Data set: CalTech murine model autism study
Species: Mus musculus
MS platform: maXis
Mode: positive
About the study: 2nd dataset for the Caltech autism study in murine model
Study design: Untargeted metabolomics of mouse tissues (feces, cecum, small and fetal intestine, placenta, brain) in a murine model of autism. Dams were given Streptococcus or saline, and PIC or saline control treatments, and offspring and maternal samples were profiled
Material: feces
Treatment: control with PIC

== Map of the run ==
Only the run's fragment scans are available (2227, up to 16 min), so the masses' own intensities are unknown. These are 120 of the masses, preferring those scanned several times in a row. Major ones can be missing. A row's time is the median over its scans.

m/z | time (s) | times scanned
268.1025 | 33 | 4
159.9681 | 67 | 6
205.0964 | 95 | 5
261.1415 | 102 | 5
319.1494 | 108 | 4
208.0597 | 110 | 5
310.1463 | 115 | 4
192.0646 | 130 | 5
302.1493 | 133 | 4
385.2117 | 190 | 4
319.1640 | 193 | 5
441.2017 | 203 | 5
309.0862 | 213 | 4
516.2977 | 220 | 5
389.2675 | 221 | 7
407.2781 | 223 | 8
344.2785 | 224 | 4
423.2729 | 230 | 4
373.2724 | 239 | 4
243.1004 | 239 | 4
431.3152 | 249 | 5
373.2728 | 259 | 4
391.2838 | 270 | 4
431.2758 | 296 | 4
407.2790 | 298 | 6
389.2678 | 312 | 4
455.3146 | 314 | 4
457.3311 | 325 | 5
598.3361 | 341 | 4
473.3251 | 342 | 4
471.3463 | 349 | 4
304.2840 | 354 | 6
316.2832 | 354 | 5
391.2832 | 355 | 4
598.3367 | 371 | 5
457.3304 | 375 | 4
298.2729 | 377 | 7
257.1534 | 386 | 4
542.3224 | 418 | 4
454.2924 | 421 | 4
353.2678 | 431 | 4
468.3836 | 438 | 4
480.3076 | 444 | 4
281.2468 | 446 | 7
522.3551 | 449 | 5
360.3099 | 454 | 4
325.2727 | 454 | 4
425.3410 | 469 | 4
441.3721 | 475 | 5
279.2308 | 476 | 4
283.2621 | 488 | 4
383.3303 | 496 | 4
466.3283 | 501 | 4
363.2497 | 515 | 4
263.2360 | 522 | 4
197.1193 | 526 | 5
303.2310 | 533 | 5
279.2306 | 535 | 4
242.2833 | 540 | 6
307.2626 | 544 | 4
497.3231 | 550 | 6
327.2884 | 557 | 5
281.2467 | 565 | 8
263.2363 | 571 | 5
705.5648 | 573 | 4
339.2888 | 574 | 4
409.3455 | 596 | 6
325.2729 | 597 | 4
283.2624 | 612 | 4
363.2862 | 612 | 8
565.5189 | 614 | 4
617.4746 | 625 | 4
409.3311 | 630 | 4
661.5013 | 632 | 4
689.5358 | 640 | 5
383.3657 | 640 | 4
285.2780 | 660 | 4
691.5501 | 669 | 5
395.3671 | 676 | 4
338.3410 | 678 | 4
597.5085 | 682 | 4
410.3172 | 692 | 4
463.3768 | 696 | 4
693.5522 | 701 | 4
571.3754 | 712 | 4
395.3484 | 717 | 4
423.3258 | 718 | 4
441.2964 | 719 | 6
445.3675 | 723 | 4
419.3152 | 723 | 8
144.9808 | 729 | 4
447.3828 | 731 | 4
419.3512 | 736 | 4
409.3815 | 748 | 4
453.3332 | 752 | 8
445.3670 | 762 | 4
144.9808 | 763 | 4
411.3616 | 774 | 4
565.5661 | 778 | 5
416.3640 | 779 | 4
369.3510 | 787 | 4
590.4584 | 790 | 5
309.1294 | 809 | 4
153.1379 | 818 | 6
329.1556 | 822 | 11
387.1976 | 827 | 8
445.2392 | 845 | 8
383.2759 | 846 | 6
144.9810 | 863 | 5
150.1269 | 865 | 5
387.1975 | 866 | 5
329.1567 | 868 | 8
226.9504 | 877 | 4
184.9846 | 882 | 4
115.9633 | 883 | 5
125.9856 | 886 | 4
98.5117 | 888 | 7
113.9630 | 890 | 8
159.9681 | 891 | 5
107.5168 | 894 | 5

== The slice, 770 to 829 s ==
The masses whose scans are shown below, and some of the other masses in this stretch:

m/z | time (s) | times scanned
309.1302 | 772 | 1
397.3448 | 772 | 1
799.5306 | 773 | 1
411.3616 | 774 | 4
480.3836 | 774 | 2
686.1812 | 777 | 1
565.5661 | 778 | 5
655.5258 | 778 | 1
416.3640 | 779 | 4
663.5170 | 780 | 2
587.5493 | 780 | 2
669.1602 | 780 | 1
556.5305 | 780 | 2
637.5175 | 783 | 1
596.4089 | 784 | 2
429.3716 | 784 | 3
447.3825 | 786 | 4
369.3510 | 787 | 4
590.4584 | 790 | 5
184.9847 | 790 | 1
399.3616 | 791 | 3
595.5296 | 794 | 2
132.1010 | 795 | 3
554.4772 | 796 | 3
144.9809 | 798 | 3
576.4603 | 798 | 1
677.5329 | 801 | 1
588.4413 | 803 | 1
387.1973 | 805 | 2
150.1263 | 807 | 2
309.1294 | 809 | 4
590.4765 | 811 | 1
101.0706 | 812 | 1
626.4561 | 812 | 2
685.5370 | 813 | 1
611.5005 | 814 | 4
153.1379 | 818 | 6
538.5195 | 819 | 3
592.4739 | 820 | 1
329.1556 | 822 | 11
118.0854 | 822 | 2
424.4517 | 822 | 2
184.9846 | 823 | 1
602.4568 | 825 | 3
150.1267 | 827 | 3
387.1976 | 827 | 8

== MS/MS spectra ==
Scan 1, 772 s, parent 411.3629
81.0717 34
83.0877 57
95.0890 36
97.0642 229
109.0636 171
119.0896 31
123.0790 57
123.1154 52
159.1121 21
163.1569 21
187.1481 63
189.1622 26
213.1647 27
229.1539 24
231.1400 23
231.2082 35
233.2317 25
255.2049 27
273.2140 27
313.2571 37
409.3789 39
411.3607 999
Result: Ion formula probably C29H47O+. A better scan would help confirm this.
Ranked candidates for C29H46O [M+H]+:
- C=C(CCC(C)C1CCC2C3CCC4=CC(=O)CCC4(C)C3CCC12C)C(C)(C)C 0.06
- Stigmasta-4,22-dien-3-one, CCC(C=CC(C)C1CCC2C3CCC4=CC(=O)CCC4(C)C3CCC12C)C(C)C 0.05
- CC(C)=C(C)CCC(C)C1CCC2C3C(C)CC4=CC(=O)CCC4(C)C3CCC12C 0.05
- C=C(C)C(C)(C)CCC(C)C1CCC2C3CCC4=CC(=O)CCC4(C)C3CCC12C 0.04
- C=C(CCC(C)C1CCC2C3CCC4=CC(=O)CCC4(C)C3CCC12C)C(C)CC 0.03
- other 0.77
Peaks:
- m/z 411.3607 C29H47O+ (precursor)
- m/z 189.1622 C14H21+
- m/z 187.1481 C14H19+
- m/z 123.1154 C9H15+
- m/z 123.0790 C8H11O+
- m/z 109.0636 C7H9O+
- m/z 97.0642 C6H9O+

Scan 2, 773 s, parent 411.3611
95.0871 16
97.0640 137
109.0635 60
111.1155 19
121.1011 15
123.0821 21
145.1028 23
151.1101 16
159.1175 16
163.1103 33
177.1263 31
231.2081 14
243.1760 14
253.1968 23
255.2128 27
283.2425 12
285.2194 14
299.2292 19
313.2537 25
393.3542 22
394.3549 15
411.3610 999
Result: Ion formula probably C29H47O+. Likely class: Steroids and steroid derivatives.
Ranked candidates for C29H46O [M+H]+:
- Stigmasta-4,22-dien-3-one, CCC(C=CC(C)C1CCC2C3CCC4=CC(=O)CCC4(C)C3CCC12C)C(C)C 0.14
- C=C(CCC(C)C1CCC2C3CCC4=CC(=O)CCC4(C)C3CCC12C)C(C)(C)C 0.08
- CCC(=CCC(C)C)C(C)C1CCC2C3CCC4=CC(=O)CCC4(C)C3CCC12C 0.07
- C=C(C)C(C)(C)CCC(C)C1CCC2C3CCC4=CC(=O)CCC4(C)C3CCC12C 0.06
- CC=C(CCC(C)C1CCC2C3CCC4=CC(=O)CCC4(C)C3CCC12C)C(C)C 0.04
- other 0.61
Peaks:
- m/z 411.3610 C29H47O+ (precursor)
- m/z 285.2194 C20H29O+
- m/z 177.1263 C12H17O+
- m/z 163.1103 C11H15O+
- m/z 151.1101 C10H15O+
- m/z 121.1011 C9H13+
- m/z 111.1155 C8H15+
- m/z 109.0635 C7H9O+
- m/z 97.0640 C6H9O+

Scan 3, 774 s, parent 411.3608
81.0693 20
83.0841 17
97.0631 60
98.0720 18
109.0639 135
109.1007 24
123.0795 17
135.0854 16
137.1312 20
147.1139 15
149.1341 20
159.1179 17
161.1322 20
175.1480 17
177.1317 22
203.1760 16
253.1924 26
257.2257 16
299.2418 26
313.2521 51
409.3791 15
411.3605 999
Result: Ion formula probably C29H47O+. Likely class: Steroids and steroid derivatives.
Ranked candidates for C29H46O [M+H]+:
- C=C(CCC(C)C1CCC2C3CCC4=CC(=O)CCC4(C)C3CCC12C)C(C)(C)C 0.08
- Stigmasta-4,22-dien-3-one, CCC(C=CC(C)C1CCC2C3CCC4=CC(=O)CCC4(C)C3CCC12C)C(C)C 0.08
- CC(C)=C(C)CCC(C)C1CCC2C3C(C)CC4=CC(=O)CCC4(C)C3CCC12C 0.07
- C=C(C)C(C)(C)CCC(C)C1CCC2C3CCC4=CC(=O)CCC4(C)C3CCC12C 0.06
- C=C(CCC(C)C1CCC2C3CCC4=CC(=O)CCC4(C)C3CCC12C)C(C)CC 0.04
- other 0.67
Peaks:
- m/z 411.3605 C29H47O+ (precursor)
- m/z 313.2521 C22H33O+ loss of C7H14
- m/z 257.2257 C19H29+
- m/z 175.1480 C13H19+
- m/z 161.1322 C12H17+
- m/z 137.1312 C10H17+
- m/z 123.0795 C8H11O+
- m/z 109.1007 C8H13+
- m/z 109.0639 C7H9O+
- m/z 81.0693 C6H9+

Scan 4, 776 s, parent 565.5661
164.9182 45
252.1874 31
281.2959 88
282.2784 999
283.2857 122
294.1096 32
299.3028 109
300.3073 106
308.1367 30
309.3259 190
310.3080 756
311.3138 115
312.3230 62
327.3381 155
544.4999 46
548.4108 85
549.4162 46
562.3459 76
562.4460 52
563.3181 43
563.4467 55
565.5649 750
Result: Likely N-[2-(hexadecanoylamino)ethyl]octadecanamide, CCCCCCCCCCCCCCCCCC(=O)NCCNC(=O)CCCCCCCCCCCCCCC or a close isomer (C36H72N2O2, [M+H]+). A better scan would help confirm this.
Peaks:
- m/z 565.5649 C36H73N2O2+ (precursor)
- m/z 312.3230 C20H42NO+
- m/z 310.3080 C20H40NO+
- m/z 309.3259 C20H41N2+
- m/z 299.3028 C18H39N2O+
- m/z 282.2784 C18H36NO+

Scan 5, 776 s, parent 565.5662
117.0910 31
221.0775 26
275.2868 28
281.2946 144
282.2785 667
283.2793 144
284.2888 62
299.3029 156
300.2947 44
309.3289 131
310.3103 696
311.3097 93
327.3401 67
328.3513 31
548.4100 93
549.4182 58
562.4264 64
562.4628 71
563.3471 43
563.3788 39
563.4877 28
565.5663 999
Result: Ion C36H73N2O2+, likely [M+H]+ of C36H72N2O2; structure open.
Ranked candidates for C36H72N2O2 [M+H]+:
- N-[2-(hexadecanoylamino)ethyl]octadecanamide, CCCCCCCCCCCCCCCCCC(=O)NCCNC(=O)CCCCCCCCCCCCCCC 0.21
- N-[4-(hexadecanoylamino)butyl]hexadecanamide, CCCCCCCCCCCCCCCC(=O)NCCCCNC(=O)CCCCCCCCCCCCCCC 0.07
- other 0.72
Peaks:
- m/z 565.5663 C36H73N2O2+ (precursor)
- m/z 310.3103 C20H40NO+
- m/z 299.3029 C18H39N2O+
- m/z 282.2785 C18H36NO+
- m/z 281.2946 C18H37N2+
- m/z 117.0910 C6H13O2+

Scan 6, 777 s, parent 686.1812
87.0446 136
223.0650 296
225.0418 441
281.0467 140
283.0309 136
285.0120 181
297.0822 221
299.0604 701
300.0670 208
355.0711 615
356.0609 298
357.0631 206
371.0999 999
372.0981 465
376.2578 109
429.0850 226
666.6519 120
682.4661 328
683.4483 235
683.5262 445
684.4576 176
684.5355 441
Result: Likely siloxane background ion. A better scan would help confirm this.

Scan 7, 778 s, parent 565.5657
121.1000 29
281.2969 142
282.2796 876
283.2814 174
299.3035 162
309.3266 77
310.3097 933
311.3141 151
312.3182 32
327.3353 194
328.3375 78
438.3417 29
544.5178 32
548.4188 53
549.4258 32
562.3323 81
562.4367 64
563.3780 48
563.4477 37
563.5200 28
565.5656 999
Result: Composition C36H73N2O2+; not identified further. A better scan would help confirm this.

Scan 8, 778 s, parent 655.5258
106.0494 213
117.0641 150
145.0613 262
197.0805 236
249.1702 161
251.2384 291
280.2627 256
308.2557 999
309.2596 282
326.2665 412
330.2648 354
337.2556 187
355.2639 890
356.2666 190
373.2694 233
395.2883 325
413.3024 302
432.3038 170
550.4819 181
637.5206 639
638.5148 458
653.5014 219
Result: Likely NAGlySer 15:0/17:0, CCCCCCCCCCCCCCC(=O)OC(CCCCCCCC)CCCCCCCC(=O)NCC(=O)NC(CO)C(=O)O or a close isomer (C37H70N2O7, [M+H]+).

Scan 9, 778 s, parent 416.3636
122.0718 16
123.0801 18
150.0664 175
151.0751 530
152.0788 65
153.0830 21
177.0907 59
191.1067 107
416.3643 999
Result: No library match. Ranked ion formulas (unconfirmed): C24H51NO2P+ 0.12.

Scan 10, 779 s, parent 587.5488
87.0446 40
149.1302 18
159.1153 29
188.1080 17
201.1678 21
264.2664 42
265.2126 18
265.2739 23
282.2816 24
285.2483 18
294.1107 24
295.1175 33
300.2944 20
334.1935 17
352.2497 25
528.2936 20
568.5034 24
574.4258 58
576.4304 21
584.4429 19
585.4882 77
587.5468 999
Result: Appears at about the same time as scan 4, and together they fit one molecule, C36H72N2O2, as [M+H]+ there and [M+Na]+ here. The ion is then C36H72N2NaO2+.

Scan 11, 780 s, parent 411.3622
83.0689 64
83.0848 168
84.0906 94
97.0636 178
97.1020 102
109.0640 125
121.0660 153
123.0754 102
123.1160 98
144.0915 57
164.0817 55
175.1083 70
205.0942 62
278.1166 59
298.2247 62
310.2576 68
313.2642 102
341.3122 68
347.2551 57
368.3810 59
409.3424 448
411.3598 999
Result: Ion formula probably C29H47O+. A better scan would help confirm this.

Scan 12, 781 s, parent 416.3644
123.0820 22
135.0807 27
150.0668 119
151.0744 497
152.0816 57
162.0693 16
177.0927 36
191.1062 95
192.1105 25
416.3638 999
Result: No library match. Ranked ion formulas (unconfirmed): C24H51NO2P+ 0.13. By mass alone: 135.0807 C9H11O+.

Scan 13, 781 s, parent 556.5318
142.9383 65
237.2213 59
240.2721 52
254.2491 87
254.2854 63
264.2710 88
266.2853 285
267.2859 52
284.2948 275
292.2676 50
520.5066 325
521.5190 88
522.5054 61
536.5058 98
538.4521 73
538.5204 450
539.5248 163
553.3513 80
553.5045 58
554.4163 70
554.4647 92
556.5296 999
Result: Composition C34H70NO4+; not identified further. A better scan would help confirm this.

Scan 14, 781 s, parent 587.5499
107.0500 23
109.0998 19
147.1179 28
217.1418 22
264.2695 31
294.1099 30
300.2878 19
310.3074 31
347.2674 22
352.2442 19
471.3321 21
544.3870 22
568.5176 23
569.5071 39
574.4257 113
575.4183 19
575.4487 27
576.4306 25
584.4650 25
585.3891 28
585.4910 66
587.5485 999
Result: Comes out with scan 4, and together they fit one molecule, C36H72N2O2, as [M+H]+ there and [M+Na]+ here. So this ion is probably C36H72N2NaO2+.

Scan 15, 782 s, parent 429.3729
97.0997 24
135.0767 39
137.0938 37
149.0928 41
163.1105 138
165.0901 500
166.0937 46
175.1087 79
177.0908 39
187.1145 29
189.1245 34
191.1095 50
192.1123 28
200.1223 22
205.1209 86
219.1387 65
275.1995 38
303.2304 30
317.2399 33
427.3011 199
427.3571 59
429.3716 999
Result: Composition C29H49O2+; not identified further. A better scan would help confirm this.
Peaks:
- m/z 429.3716 C29H49O2+ (precursor)
- m/z 303.2304 C20H31O2+
- m/z 275.1995 C18H27O2+
- m/z 205.1209 C13H17O2+
- m/z 177.0908 C11H13O2+
- m/z 165.0901 C10H13O2+
- m/z 163.1105 C11H15O+

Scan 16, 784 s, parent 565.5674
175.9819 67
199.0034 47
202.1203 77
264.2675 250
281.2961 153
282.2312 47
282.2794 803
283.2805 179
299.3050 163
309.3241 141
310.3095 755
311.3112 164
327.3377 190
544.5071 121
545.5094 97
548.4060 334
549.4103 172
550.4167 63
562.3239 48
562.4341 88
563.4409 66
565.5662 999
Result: Composition C36H73N2O2+; not identified further. A better scan would help confirm this.

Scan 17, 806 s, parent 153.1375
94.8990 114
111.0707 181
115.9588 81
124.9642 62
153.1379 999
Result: Ion formula probably C9H17N2+. A better scan would help confirm this.

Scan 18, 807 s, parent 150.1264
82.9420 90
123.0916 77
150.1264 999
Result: Ion formula probably C10H16N+. A better scan would help confirm this.

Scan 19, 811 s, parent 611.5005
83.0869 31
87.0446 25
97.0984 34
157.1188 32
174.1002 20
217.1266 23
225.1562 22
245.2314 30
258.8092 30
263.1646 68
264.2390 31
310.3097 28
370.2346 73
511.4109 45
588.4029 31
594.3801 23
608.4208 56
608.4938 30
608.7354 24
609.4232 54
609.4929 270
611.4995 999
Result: Ion formula probably C40H67O4+. A better scan would help confirm this.

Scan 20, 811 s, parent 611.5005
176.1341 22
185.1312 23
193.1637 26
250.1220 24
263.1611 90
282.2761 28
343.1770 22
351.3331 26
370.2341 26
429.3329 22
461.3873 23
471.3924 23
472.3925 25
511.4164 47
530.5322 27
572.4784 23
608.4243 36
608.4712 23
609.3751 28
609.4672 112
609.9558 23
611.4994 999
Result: Ion formula probably C40H67O4+. A better scan would help confirm this.

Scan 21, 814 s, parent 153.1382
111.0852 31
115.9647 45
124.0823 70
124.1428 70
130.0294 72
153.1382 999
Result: Ion formula probably C9H17N2+.

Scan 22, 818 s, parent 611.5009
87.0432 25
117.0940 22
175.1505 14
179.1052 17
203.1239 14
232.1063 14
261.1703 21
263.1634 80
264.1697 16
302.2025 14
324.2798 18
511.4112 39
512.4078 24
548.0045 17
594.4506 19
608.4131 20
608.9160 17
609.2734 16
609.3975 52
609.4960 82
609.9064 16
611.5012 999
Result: Ion formula probably C40H67O4+. A better scan would help confirm this.

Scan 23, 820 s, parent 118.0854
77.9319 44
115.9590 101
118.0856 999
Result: Ion formula probably C5H12NO2+. A better scan would help confirm this.

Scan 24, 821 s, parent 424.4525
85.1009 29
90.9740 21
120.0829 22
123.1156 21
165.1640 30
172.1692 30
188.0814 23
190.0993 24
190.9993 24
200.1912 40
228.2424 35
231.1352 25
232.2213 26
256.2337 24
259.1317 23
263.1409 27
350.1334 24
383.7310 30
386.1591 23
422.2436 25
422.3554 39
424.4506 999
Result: Ion formula probably C28H58NO+. A better scan would help confirm this.

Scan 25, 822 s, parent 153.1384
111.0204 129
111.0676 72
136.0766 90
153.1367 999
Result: Ion formula probably C9H17N2+. A better scan would help confirm this.

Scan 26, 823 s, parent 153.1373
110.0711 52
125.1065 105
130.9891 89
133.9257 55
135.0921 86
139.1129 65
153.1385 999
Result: Ion formula probably C9H17N2+. A better scan would help confirm this.

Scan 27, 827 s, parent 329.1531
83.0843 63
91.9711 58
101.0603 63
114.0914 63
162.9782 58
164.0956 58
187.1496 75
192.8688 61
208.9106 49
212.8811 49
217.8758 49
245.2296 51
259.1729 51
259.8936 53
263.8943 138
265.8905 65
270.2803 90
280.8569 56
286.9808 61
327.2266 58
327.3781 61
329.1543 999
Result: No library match. No confident formula. By mass alone: 114.0914 C6H12NO+, 83.0843 C6H11+.

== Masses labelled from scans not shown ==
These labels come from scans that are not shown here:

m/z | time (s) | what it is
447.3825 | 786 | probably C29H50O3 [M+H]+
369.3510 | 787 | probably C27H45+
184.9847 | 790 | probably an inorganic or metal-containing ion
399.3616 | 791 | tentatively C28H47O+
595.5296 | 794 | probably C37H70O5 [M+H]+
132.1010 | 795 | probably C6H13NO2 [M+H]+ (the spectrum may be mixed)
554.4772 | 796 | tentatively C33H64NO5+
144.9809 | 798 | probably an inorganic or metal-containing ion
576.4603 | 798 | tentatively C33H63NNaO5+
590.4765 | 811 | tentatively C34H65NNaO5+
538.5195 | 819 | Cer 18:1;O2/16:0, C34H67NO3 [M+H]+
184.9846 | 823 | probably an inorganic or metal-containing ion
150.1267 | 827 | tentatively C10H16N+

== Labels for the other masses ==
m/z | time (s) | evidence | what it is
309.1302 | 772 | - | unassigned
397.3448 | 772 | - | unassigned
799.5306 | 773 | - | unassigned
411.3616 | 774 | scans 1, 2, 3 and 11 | tentatively C29H47O+
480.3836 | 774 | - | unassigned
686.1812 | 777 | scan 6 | probably a siloxane background ion
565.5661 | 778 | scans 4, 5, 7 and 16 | likely N-[2-(hexadecanoylamino)ethyl]octadecanamide or an isomer, C36H72N2O2 [M+H]+, usually a lab contaminant
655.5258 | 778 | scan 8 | likely NAGlySer 15:0/17:0 or an isomer, C37H70N2O7 [M+H]+
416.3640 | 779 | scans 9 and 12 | unassigned
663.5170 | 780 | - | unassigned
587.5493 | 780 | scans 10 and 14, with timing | probably [M+Na]+ of the molecule that gives 565.5661 (likely N-[2-(hexadecanoylamino)ethyl]octadecanamide or an isomer), usually a lab contaminant
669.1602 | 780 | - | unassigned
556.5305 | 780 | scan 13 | probably C34H70NO4+
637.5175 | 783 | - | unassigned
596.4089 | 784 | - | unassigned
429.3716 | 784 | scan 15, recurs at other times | probably C29H49O2+ (perhaps background, or a peak's tail)
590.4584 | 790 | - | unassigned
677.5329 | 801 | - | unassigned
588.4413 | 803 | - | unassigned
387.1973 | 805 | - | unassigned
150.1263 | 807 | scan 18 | tentatively C10H16N+
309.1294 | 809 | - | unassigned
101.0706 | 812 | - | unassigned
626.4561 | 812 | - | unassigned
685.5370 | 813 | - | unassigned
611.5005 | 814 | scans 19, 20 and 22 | tentatively C40H67O4+
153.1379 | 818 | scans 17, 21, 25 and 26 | tentatively C9H17N2+
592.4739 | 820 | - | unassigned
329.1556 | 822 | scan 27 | unassigned
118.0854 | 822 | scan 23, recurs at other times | tentatively C5H12NO2+ (perhaps background, or a peak's tail)
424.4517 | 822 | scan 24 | tentatively C28H58NO+
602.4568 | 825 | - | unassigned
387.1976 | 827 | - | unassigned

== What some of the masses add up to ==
- At 778 s, 2 masses probably come from one molecule, likely N-[2-(hexadecanoylamino)ethyl]octadecanamide or an isomer (C36H72N2O2), usually a lab contaminant: 565.5661 [M+H]+ and 587.5493 [M+Na]+.